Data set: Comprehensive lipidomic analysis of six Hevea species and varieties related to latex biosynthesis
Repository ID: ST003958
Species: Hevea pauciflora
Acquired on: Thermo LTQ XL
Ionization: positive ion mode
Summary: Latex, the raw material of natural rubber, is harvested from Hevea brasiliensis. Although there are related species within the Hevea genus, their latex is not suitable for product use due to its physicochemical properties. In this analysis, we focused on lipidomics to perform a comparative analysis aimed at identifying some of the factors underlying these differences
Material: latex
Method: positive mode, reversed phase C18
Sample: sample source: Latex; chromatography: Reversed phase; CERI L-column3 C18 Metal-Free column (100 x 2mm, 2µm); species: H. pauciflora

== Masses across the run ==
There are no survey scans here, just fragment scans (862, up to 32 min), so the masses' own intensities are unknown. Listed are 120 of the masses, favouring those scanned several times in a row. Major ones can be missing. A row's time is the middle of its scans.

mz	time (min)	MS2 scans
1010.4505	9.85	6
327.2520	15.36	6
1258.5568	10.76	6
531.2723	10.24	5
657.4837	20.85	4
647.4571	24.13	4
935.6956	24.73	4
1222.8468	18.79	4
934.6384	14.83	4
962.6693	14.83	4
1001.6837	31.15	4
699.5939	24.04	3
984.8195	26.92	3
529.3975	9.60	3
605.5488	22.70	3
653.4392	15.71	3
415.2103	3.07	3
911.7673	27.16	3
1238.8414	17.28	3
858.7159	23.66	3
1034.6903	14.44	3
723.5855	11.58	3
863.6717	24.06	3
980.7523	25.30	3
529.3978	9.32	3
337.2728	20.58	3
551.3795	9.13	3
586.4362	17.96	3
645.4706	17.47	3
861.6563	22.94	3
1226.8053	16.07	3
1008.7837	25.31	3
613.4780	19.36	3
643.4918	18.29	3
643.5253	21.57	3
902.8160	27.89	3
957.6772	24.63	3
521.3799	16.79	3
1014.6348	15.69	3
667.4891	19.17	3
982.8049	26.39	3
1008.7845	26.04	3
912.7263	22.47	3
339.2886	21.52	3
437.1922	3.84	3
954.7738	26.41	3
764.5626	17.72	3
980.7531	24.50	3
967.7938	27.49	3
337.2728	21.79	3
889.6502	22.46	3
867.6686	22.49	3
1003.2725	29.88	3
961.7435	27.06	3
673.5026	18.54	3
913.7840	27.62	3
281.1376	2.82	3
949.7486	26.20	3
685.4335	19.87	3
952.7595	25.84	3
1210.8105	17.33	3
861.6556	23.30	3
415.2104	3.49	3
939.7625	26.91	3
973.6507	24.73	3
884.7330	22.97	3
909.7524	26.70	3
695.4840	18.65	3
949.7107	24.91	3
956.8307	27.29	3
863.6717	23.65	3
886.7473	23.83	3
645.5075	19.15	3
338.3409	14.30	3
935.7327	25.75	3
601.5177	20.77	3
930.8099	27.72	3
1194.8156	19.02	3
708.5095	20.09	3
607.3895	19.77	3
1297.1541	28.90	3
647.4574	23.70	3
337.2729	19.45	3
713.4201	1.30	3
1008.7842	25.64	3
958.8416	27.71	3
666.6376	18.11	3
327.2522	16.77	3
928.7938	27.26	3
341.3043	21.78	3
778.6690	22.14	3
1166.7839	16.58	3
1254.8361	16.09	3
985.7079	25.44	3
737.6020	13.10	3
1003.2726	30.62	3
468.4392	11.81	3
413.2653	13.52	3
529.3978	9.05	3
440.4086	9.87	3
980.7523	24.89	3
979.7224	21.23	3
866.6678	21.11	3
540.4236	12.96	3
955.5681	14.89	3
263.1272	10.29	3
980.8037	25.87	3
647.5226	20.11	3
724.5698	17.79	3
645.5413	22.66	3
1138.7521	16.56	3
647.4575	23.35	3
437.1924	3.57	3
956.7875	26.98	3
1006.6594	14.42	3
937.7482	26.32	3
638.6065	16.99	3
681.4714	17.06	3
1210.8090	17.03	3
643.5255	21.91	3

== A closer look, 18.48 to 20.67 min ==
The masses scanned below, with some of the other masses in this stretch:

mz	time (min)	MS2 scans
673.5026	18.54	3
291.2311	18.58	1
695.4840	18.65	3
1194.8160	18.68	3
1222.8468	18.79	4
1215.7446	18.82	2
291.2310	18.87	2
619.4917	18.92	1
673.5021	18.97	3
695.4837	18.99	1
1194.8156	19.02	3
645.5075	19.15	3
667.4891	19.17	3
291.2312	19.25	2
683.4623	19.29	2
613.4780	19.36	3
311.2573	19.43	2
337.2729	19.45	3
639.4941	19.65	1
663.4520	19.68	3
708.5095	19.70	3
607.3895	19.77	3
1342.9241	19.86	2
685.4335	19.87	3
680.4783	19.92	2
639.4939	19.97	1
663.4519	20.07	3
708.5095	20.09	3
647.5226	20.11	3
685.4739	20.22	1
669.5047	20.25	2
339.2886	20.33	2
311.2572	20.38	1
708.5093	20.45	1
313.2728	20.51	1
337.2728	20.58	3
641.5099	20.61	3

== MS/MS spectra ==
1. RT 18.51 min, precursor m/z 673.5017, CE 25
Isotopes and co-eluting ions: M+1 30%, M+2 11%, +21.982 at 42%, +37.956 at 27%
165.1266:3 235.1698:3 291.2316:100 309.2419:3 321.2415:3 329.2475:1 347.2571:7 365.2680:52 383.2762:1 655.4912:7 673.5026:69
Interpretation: Ion formula C41H69O7+; adduct and structure open.

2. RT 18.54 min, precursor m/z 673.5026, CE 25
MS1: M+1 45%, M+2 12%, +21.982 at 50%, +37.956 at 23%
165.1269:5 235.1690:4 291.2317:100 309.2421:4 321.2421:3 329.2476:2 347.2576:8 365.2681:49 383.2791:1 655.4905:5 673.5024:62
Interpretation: Ion formula C41H69O7+; adduct and structure open.

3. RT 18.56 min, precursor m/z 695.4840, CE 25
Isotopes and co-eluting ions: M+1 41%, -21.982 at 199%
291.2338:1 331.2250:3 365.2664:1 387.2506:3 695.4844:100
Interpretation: Tentative composition C41H68NaO7+. Likely class: Fatty Acyls.
Fragment ions: 331.2250 C21H31O3+; 365.2664 C22H37O4+; 387.2506 C24H35O4+; 695.4844 C41H68NaO7+ (precursor)
Ranked candidates for C41H68O7 [M+Na]+: CCCCCc1cc(C)c(CCCCCCCCC(=O)OC(CO)COC(=O)CCCCCCCCCCc2oc(CCC)cc2C)o1: 0.08; CCCCCc1cc(C)c(CCCCCCCCC(=O)OCC(CO)OC(=O)CCCCCCCCc2oc(CCCCC)cc2C)o1: 0.03; something else: 0.89

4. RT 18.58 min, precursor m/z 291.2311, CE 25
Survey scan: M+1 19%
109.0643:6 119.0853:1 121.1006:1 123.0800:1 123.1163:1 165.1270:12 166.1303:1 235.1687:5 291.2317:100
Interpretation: Ion formula C19H31O2+; adduct and structure open.
Fragment ions: 109.0643 C7H9O+; 119.0853 C9H11+; 121.1006 C9H13+; 123.0800 C8H11O+; 123.1163 C9H15+; 165.1270 C11H17O+; 235.1687 C15H23O2+ loss of C4H8; 291.2317 C19H31O2+ (precursor)

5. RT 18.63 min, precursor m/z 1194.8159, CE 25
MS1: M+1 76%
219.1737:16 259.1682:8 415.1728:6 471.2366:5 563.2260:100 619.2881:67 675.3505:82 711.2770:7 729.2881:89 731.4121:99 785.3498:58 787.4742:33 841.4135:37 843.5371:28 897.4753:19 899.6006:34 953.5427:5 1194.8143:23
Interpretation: Tentative composition C73H112NO12+.
Fragment ions: 219.1737 C15H23O+; 259.1682 C17H23O2+; 415.1728 C23H27O7+; 471.2366 C27H35O7+; 675.3505 C40H51O9+; 729.2881 C41H45O12+; 731.4121 C44H59O9+; 785.3498 C45H53O12+; 787.4742 C48H67O9+; 841.4135 C49H61O12+; 843.5371 C52H75O9+; 897.4753 C53H69O12+; 899.6006 C56H83O9+; 1194.8143 C73H112NO12+ (precursor)

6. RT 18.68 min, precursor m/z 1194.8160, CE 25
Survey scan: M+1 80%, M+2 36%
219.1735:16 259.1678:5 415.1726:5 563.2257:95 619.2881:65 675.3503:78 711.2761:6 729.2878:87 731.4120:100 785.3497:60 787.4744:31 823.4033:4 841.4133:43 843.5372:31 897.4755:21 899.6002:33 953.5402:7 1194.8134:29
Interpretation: C73H108O12, seen as [M+NH4]+; assigned to Antioxidant 1010, CC(C)(C)c1cc(CCC(=O)OCC(COC(=O)CCc2cc(C(C)(C)C)c(O)c(C(C)(C)C)c2)(COC(=O)CCc2cc(C(C)(C)C)c(O)c(C(C)(C)C)c2)COC(=O)CCc2cc(C(C)(C)C)c(O)c(C(C)(C)C)c2)cc(C(C)(C)C)c1O.
Fragment ions: 219.1735 C15H23O+; 259.1678 C17H23O2+; 415.1726 C23H27O7+; 675.3503 C40H51O9+; 729.2878 C41H45O12+; 731.4120 C44H59O9+; 785.3497 C45H53O12+; 787.4744 C48H67O9+; 841.4133 C49H61O12+; 843.5372 C52H75O9+; 897.4755 C53H69O12+; 899.6002 C56H83O9+; 1194.8134 C73H112NO12+ (precursor)

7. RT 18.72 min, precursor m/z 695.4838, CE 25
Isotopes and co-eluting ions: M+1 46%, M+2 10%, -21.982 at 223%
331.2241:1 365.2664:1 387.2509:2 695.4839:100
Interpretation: Tentative composition C41H68NaO7+. Likely class: Fatty Acyls.
Fragment ions: 331.2241 C21H31O3+; 365.2664 C22H37O4+; 387.2509 C24H35O4+; 695.4839 C41H68NaO7+ (precursor)
Ranked candidates for C41H68O7 [M+Na]+: CCCCCc1cc(C)c(CCCCCCCCC(=O)OC(CO)COC(=O)CCCCCCCCCCc2oc(CCC)cc2C)o1: 0.08; CCCCCc1cc(C)c(CCCCCCCCC(=O)OCC(CO)OC(=O)CCCCCCCCc2oc(CCCCC)cc2C)o1: 0.03; something else: 0.89

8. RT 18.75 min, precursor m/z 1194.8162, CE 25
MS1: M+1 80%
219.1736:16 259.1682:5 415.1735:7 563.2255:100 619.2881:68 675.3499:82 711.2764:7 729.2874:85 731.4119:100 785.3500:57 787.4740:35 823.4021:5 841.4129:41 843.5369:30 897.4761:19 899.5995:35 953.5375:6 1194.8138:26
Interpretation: C73H108O12, seen as [M+NH4]+; assigned to Antioxidant 1010, CC(C)(C)c1cc(CCC(=O)OCC(COC(=O)CCc2cc(C(C)(C)C)c(O)c(C(C)(C)C)c2)(COC(=O)CCc2cc(C(C)(C)C)c(O)c(C(C)(C)C)c2)COC(=O)CCc2cc(C(C)(C)C)c(O)c(C(C)(C)C)c2)cc(C(C)(C)C)c1O.
Fragment ions: 219.1736 C15H23O+; 259.1682 C17H23O2+; 415.1735 C23H27O7+; 675.3499 C40H51O9+; 729.2874 C41H45O12+; 731.4119 C44H59O9+; 785.3500 C45H53O12+; 787.4740 C48H67O9+; 841.4129 C49H61O12+; 843.5369 C52H75O9+; 897.4761 C53H69O12+; 899.5995 C56H83O9+; 953.5375 C57H77O12+; 1194.8138 C73H112NO12+ (precursor)

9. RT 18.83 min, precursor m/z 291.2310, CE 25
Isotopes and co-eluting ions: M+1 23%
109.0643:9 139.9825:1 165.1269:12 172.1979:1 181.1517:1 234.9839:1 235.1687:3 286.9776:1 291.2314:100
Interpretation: C19H31O2+; most likely C19H30O2 as [M+H]+. No structure assigned.
Fragment ions: 109.0643 C7H9O+; 165.1269 C11H17O+; 235.1687 C15H23O2+ loss of C4H8; 291.2314 C19H31O2+ (precursor)

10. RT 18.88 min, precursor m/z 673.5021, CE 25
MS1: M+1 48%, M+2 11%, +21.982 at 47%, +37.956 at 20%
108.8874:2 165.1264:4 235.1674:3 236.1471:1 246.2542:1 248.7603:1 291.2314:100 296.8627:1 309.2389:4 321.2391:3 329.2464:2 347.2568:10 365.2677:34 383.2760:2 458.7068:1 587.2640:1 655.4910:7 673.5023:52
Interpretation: Tentatively CCCCCc1cc(C)c(CCCCCCCCC(=O)OCC(CO)OC(=O)CCCCCCCCc2oc(CCCCC)cc2C)o1 (C41H68O7, [M+H]+). Likely class: Fatty Acyls.
Fragment ions: 165.1264 C11H17O+; 291.2314 C19H31O2+; 347.2568 C22H35O3+; 365.2677 C22H37O4+; 655.4910 C41H67O6+ loss of H2O; 673.5023 C41H69O7+ (precursor)
Ranked candidates for C41H68O7 [M+H]+: CCCCCc1cc(C)c(CCCCCCCCC(=O)OCC(CO)OC(=O)CCCCCCCCc2oc(CCCCC)cc2C)o1: 0.51; CCCCCc1cc(C)c(CCCCCCCCC(=O)OCC(CO)OC(=O)CCCCCCCCCCc2oc(CCC)cc2C)o1: 0.16; CCCCCc1cc(C)c(CCCCCCCCC(=O)OC(CO)COC(=O)CCCCCCCCCCc2oc(CCC)cc2C)o1: 0.03; something else: 0.30

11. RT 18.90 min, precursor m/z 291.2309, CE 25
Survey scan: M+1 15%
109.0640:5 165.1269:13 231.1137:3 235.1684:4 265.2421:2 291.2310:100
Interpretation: Tentative composition C19H31O2+.
Fragment ions: 109.0640 C7H9O+; 165.1269 C11H17O+; 235.1684 C15H23O2+ loss of C4H8; 291.2310 C19H31O2+ (precursor)
Ranked candidates for C19H30O2 [M+H]+: p-Tolyl laurate, CCCCCCCCCCCC(=O)Oc1ccc(C)cc1: 0.19; something else: 0.81

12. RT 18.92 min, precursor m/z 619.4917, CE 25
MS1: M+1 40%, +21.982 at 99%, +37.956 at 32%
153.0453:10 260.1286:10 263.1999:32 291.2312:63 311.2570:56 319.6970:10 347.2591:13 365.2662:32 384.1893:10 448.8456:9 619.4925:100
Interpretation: Tentative composition C38H67O6+.
Fragment ions: 263.1999 C17H27O2+; 291.2312 C19H31O2+; 311.2570 C19H35O3+; 365.2662 C22H37O4+; 619.4925 C38H67O6+ (precursor)

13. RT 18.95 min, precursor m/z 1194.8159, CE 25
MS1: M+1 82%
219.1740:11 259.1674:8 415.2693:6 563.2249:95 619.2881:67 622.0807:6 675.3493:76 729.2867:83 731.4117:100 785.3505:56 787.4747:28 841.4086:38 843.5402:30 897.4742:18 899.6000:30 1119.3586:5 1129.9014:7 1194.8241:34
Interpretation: Tentative composition C73H112NO12+.
Fragment ions: 219.1740 C15H23O+; 259.1674 C17H23O2+; 675.3493 C40H51O9+; 729.2867 C41H45O12+; 731.4117 C44H59O9+; 785.3505 C45H53O12+; 787.4747 C48H67O9+; 843.5402 C55H73NO6+•; 897.4742 C53H69O12+; 899.6000 C56H83O9+; 1194.8241 C73H112NO12+ (precursor)

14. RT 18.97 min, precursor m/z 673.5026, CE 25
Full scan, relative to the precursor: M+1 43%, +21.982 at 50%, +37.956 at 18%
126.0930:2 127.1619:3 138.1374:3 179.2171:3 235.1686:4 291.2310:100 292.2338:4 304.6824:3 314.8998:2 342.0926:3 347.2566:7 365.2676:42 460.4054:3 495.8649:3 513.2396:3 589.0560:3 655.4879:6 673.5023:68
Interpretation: C41H69O7+; most likely C41H68O7 as [M+H]+. No structure assigned. Likely class: Fatty Acyls.
Fragment ions: 235.1686 C15H23O2+; 291.2310 C19H31O2+; 347.2566 C22H35O3+; 365.2676 C22H37O4+; 673.5023 C41H69O7+ (precursor)
Ranked candidates for C41H68O7 [M+H]+: CCCCCc1cc(C)c(CCCCCCCCC(=O)OCC(CO)OC(=O)CCCCCCCCc2oc(CCCCC)cc2C)o1: 0.51; CCCCCc1cc(C)c(CCCCCCCCC(=O)OCC(CO)OC(=O)CCCCCCCCCCc2oc(CCC)cc2C)o1: 0.16; CCCCCc1cc(C)c(CCCCCCCCC(=O)OC(CO)COC(=O)CCCCCCCCCCc2oc(CCC)cc2C)o1: 0.03; something else: 0.30

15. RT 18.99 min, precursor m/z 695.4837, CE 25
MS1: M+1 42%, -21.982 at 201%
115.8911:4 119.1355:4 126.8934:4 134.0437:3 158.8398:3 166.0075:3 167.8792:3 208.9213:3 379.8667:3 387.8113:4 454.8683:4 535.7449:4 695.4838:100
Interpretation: Appears at about the same time as scan 10, and together they fit one molecule, C41H68O7, as [M+H]+ there and [M+Na]+ here. The ion is then C41H68NaO7+.

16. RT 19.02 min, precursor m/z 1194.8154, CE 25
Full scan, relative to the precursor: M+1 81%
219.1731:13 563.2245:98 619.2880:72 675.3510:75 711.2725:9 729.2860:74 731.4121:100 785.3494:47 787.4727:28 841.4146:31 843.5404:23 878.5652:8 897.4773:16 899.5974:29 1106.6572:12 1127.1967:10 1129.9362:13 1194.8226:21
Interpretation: Tentative composition C73H112NO12+.
Fragment ions: 219.1731 C15H23O+; 675.3510 C40H51O9+; 729.2860 C41H45O12+; 731.4121 C44H59O9+; 785.3494 C45H53O12+; 787.4727 C48H67O9+; 843.5404 C55H73NO6+•; 899.5974 C56H83O9+; 1194.8226 C73H112NO12+ (precursor)

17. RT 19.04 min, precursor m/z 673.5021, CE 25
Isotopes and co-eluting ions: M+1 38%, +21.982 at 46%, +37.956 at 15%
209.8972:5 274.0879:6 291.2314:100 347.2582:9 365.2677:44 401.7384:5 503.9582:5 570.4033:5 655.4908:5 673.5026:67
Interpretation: Tentatively CCCCCc1cc(C)c(CCCCCCCCC(=O)OCC(CO)OC(=O)CCCCCCCCc2oc(CCCCC)cc2C)o1 (C41H68O7, [M+H]+). Likely class: Fatty Acyls.
Fragment ions: 291.2314 C19H31O2+; 365.2677 C22H37O4+; 655.4908 C41H67O6+ loss of H2O; 673.5026 C41H69O7+ (precursor)
Ranked candidates for C41H68O7 [M+H]+: CCCCCc1cc(C)c(CCCCCCCCC(=O)OCC(CO)OC(=O)CCCCCCCCc2oc(CCCCC)cc2C)o1: 0.50; CCCCCc1cc(C)c(CCCCCCCCC(=O)OCC(CO)OC(=O)CCCCCCCCCCc2oc(CCC)cc2C)o1: 0.16; CCCCCc1cc(C)c(CCCCCCCCC(=O)OC(CO)COC(=O)CCCCCCCCCCc2oc(CCC)cc2C)o1: 0.03; something else: 0.31

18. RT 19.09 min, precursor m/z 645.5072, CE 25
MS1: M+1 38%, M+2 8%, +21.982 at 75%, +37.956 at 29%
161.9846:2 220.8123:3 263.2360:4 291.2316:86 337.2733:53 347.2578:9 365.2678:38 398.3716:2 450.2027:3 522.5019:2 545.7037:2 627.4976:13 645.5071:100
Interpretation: C40H69O6+; most likely C40H68O6 as [M+H]+. No structure assigned.

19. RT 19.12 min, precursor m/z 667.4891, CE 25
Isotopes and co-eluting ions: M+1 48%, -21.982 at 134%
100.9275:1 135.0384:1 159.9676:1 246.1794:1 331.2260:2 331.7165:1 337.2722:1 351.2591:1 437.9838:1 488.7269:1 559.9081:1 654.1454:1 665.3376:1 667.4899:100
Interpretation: Elutes with scan 18, and together they fit one molecule, C40H68O6, as [M+H]+ there and [M+Na]+ here. So this ion is probably C40H68NaO6+.

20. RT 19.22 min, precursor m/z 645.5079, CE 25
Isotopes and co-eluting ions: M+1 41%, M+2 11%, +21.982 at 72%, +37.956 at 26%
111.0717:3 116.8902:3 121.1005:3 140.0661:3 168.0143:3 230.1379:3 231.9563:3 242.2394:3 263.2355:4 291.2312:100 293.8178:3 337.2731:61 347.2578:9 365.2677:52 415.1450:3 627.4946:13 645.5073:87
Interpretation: C40H69O6+; most likely C40H68O6 as [M+H]+. No structure assigned.
Fragment ions: 291.2312 C19H31O2+; 365.2677 C22H37O4+; 627.4946 C40H67O5+ loss of H2O; 645.5073 C40H69O6+ (precursor)

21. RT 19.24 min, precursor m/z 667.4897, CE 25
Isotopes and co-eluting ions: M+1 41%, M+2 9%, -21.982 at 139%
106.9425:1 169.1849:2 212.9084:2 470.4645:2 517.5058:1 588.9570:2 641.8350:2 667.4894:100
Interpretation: Appears at about the same time as scan 18, and the two masses fit one molecule, C40H68O6, as [M+H]+ there and [M+Na]+ here. So this ion is probably C40H68NaO6+.

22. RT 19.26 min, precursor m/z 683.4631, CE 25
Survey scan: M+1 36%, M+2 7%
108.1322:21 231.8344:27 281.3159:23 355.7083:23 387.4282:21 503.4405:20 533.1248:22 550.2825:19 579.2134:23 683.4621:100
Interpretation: Tentative composition C40H68KO6+. Another ion of the same compound would help confirm this. Much of the strong signal is not assigned to this ion.

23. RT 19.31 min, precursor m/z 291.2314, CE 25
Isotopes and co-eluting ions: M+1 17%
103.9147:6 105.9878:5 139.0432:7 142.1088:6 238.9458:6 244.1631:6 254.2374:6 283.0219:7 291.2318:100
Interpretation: Ion formula C19H31O2+; adduct and structure open. This scan alone may not settle the call.

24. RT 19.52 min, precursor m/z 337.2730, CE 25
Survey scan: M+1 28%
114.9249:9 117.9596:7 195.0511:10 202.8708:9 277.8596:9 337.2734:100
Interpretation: Tentative composition C21H37O3+.

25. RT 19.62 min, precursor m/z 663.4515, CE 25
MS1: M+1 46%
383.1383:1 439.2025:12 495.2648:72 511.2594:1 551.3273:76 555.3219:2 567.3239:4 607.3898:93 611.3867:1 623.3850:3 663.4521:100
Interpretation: Tris(2,4-di-tert-butylphenyl)phosphate, C42H63O4P, [M+H]+, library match (level 2). SMILES CC(C)(C)c1ccc(OP(=O)(Oc2ccc(C(C)(C)C)cc2C(C)(C)C)Oc2ccc(C(C)(C)C)cc2C(C)(C)C)c(C(C)(C)C)c1. Belongs to Organic acids and derivatives > Organic phosphoric acids and derivatives.
Fragment ions: 383.1383 C22H24O4P+; 495.2648 C30H40O4P+; 551.3273 C34H48O4P+; 607.3898 C38H56O4P+ loss of C4H8; 663.4521 C42H64O4P+ (precursor)

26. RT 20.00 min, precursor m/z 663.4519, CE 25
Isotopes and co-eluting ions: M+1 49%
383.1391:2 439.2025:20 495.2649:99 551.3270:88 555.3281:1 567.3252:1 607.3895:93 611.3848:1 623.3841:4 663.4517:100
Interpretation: C42H63O4P, seen as [M+H]+. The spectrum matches Tris(2,4-di-tert-butylphenyl)phosphate, CC(C)(C)c1ccc(OP(=O)(Oc2ccc(C(C)(C)C)cc2C(C)(C)C)Oc2ccc(C(C)(C)C)cc2C(C)(C)C)c(C(C)(C)C)c1 (MSI level 2). Class: Organic acids and derivatives / Organic phosphoric acids and derivatives.
Fragment ions: 383.1391 C22H24O4P+; 439.2025 C26H32O4P+; 495.2649 C30H40O4P+; 551.3270 C34H48O4P+; 607.3895 C38H56O4P+ loss of C4H8; 663.4517 C42H64O4P+ (precursor)

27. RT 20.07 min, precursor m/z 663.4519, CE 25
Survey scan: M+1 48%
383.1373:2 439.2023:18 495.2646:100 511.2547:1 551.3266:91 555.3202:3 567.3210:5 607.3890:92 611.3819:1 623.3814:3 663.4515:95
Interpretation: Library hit: Tris(2,4-di-tert-butylphenyl)phosphate; C42H63O4P; [M+H]+; CC(C)(C)c1ccc(OP(=O)(Oc2ccc(C(C)(C)C)cc2C(C)(C)C)Oc2ccc(C(C)(C)C)cc2C(C)(C)C)c(C(C)(C)C)c1. Compound class: Organic phosphoric acids and derivatives.
Fragment ions: 439.2023 C26H32O4P+; 495.2646 C30H40O4P+; 551.3266 C34H48O4P+; 607.3890 C38H56O4P+ loss of C4H8; 663.4515 C42H64O4P+ (precursor)

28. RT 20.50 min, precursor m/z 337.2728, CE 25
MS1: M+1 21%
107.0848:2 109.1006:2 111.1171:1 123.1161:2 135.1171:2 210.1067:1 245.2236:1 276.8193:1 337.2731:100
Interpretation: Ion formula C21H37O3+; adduct and structure open.
Fragment ions: 107.0848 C8H11+; 109.1006 C8H13+; 111.1171 C8H15+; 123.1161 C9H15+; 135.1171 C10H15+; 337.2731 C21H37O3+ (precursor)

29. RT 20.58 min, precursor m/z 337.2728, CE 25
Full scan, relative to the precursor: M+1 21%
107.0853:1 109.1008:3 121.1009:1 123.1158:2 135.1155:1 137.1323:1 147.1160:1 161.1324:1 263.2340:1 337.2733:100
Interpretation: Ion formula C21H37O3+; adduct and structure open.
Fragment ions: 107.0853 C8H11+; 109.1008 C8H13+; 121.1009 C9H13+; 123.1158 C9H15+; 135.1155 C10H15+; 137.1323 C10H17+; 147.1160 C11H15+; 161.1324 C12H17+; 337.2733 C21H37O3+ (precursor)

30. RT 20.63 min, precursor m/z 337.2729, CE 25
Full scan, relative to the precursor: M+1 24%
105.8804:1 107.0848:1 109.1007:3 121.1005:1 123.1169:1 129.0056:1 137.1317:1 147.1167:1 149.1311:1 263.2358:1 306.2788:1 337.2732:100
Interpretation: Ion formula C21H37O3+; adduct and structure open.
Fragment ions: 107.0848 C8H11+; 109.1007 C8H13+; 121.1005 C9H13+; 123.1169 C9H15+; 137.1317 C10H17+; 147.1167 C11H15+; 149.1311 C11H17+; 263.2358 C18H31O+ loss of C3H6O2; 337.2732 C21H37O3+ (precursor)

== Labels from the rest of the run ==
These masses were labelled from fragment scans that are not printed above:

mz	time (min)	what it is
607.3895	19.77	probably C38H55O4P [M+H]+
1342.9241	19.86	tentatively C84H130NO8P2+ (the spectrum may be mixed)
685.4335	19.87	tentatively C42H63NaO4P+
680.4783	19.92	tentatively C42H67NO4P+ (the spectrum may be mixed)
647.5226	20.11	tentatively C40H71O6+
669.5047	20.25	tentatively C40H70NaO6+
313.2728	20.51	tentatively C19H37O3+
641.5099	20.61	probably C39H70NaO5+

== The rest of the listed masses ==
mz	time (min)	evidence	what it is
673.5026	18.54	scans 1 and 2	probably C41H69O7+
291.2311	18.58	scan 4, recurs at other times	C19H31O2+ (perhaps background, or a peak's tail)
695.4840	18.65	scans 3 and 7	tentatively C41H68NaO7+
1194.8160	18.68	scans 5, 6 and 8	Antioxidant 1010, C73H108O12 [M+NH4]+, usually a lab contaminant
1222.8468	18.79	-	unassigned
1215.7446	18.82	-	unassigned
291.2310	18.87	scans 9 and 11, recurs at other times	probably C19H30O2 [M+H]+ (perhaps background, or a peak's tail)
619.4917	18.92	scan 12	tentatively C38H67O6+
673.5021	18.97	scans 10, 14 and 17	tentatively CCCCCc1cc(C)c(CCCCCCCCC(=O)OCC(CO)OC(=O)CCCCCCCCc2oc(CCCCC)cc2C)o1, C41H68O7 [M+H]+
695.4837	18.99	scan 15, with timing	probably [M+Na]+ of the molecule that gives 673.5021 (C41H68O7)
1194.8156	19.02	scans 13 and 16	tentatively C73H112NO12+
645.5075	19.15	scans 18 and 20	probably C40H68O6 [M+H]+
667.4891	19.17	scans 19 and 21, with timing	probably [M+Na]+ of the molecule that gives 645.5075 (C40H68O6)
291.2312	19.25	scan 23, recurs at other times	probably C19H31O2+ (perhaps background, or a peak's tail)
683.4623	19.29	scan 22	tentatively C40H68KO6+ (the spectrum may be mixed)
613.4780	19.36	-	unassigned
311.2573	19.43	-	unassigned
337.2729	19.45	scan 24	tentatively C21H37O3+
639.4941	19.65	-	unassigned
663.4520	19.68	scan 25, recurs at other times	putatively Tris(2,4-di-tert-butylphenyl)phosphate, C42H63O4P [M+H]+, usually a lab contaminant (perhaps background, or a peak's tail)
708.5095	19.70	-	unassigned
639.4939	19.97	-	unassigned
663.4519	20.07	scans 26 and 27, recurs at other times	putatively Tris(2,4-di-tert-butylphenyl)phosphate, C42H63O4P [M+H]+, usually a lab contaminant (perhaps background, or a peak's tail)
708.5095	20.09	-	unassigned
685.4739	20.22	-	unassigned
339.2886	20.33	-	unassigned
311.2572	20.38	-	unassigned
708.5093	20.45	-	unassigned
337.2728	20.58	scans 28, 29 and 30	C21H37O3+

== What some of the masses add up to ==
- At 18.97 min, 2 masses probably come from one molecule, tentatively CCCCCc1cc(C)c(CCCCCCCCC(=O)OCC(CO)OC(=O)CCCCCCCCc2oc(CCCCC)cc2C)o1 (C41H68O7): 673.5021 [M+H]+ and 695.4837 [M+Na]+.
- At 19.15 min, 2 masses probably come from one molecule, C40H68O6: 645.5075 [M+H]+ and 667.4891 [M+Na]+.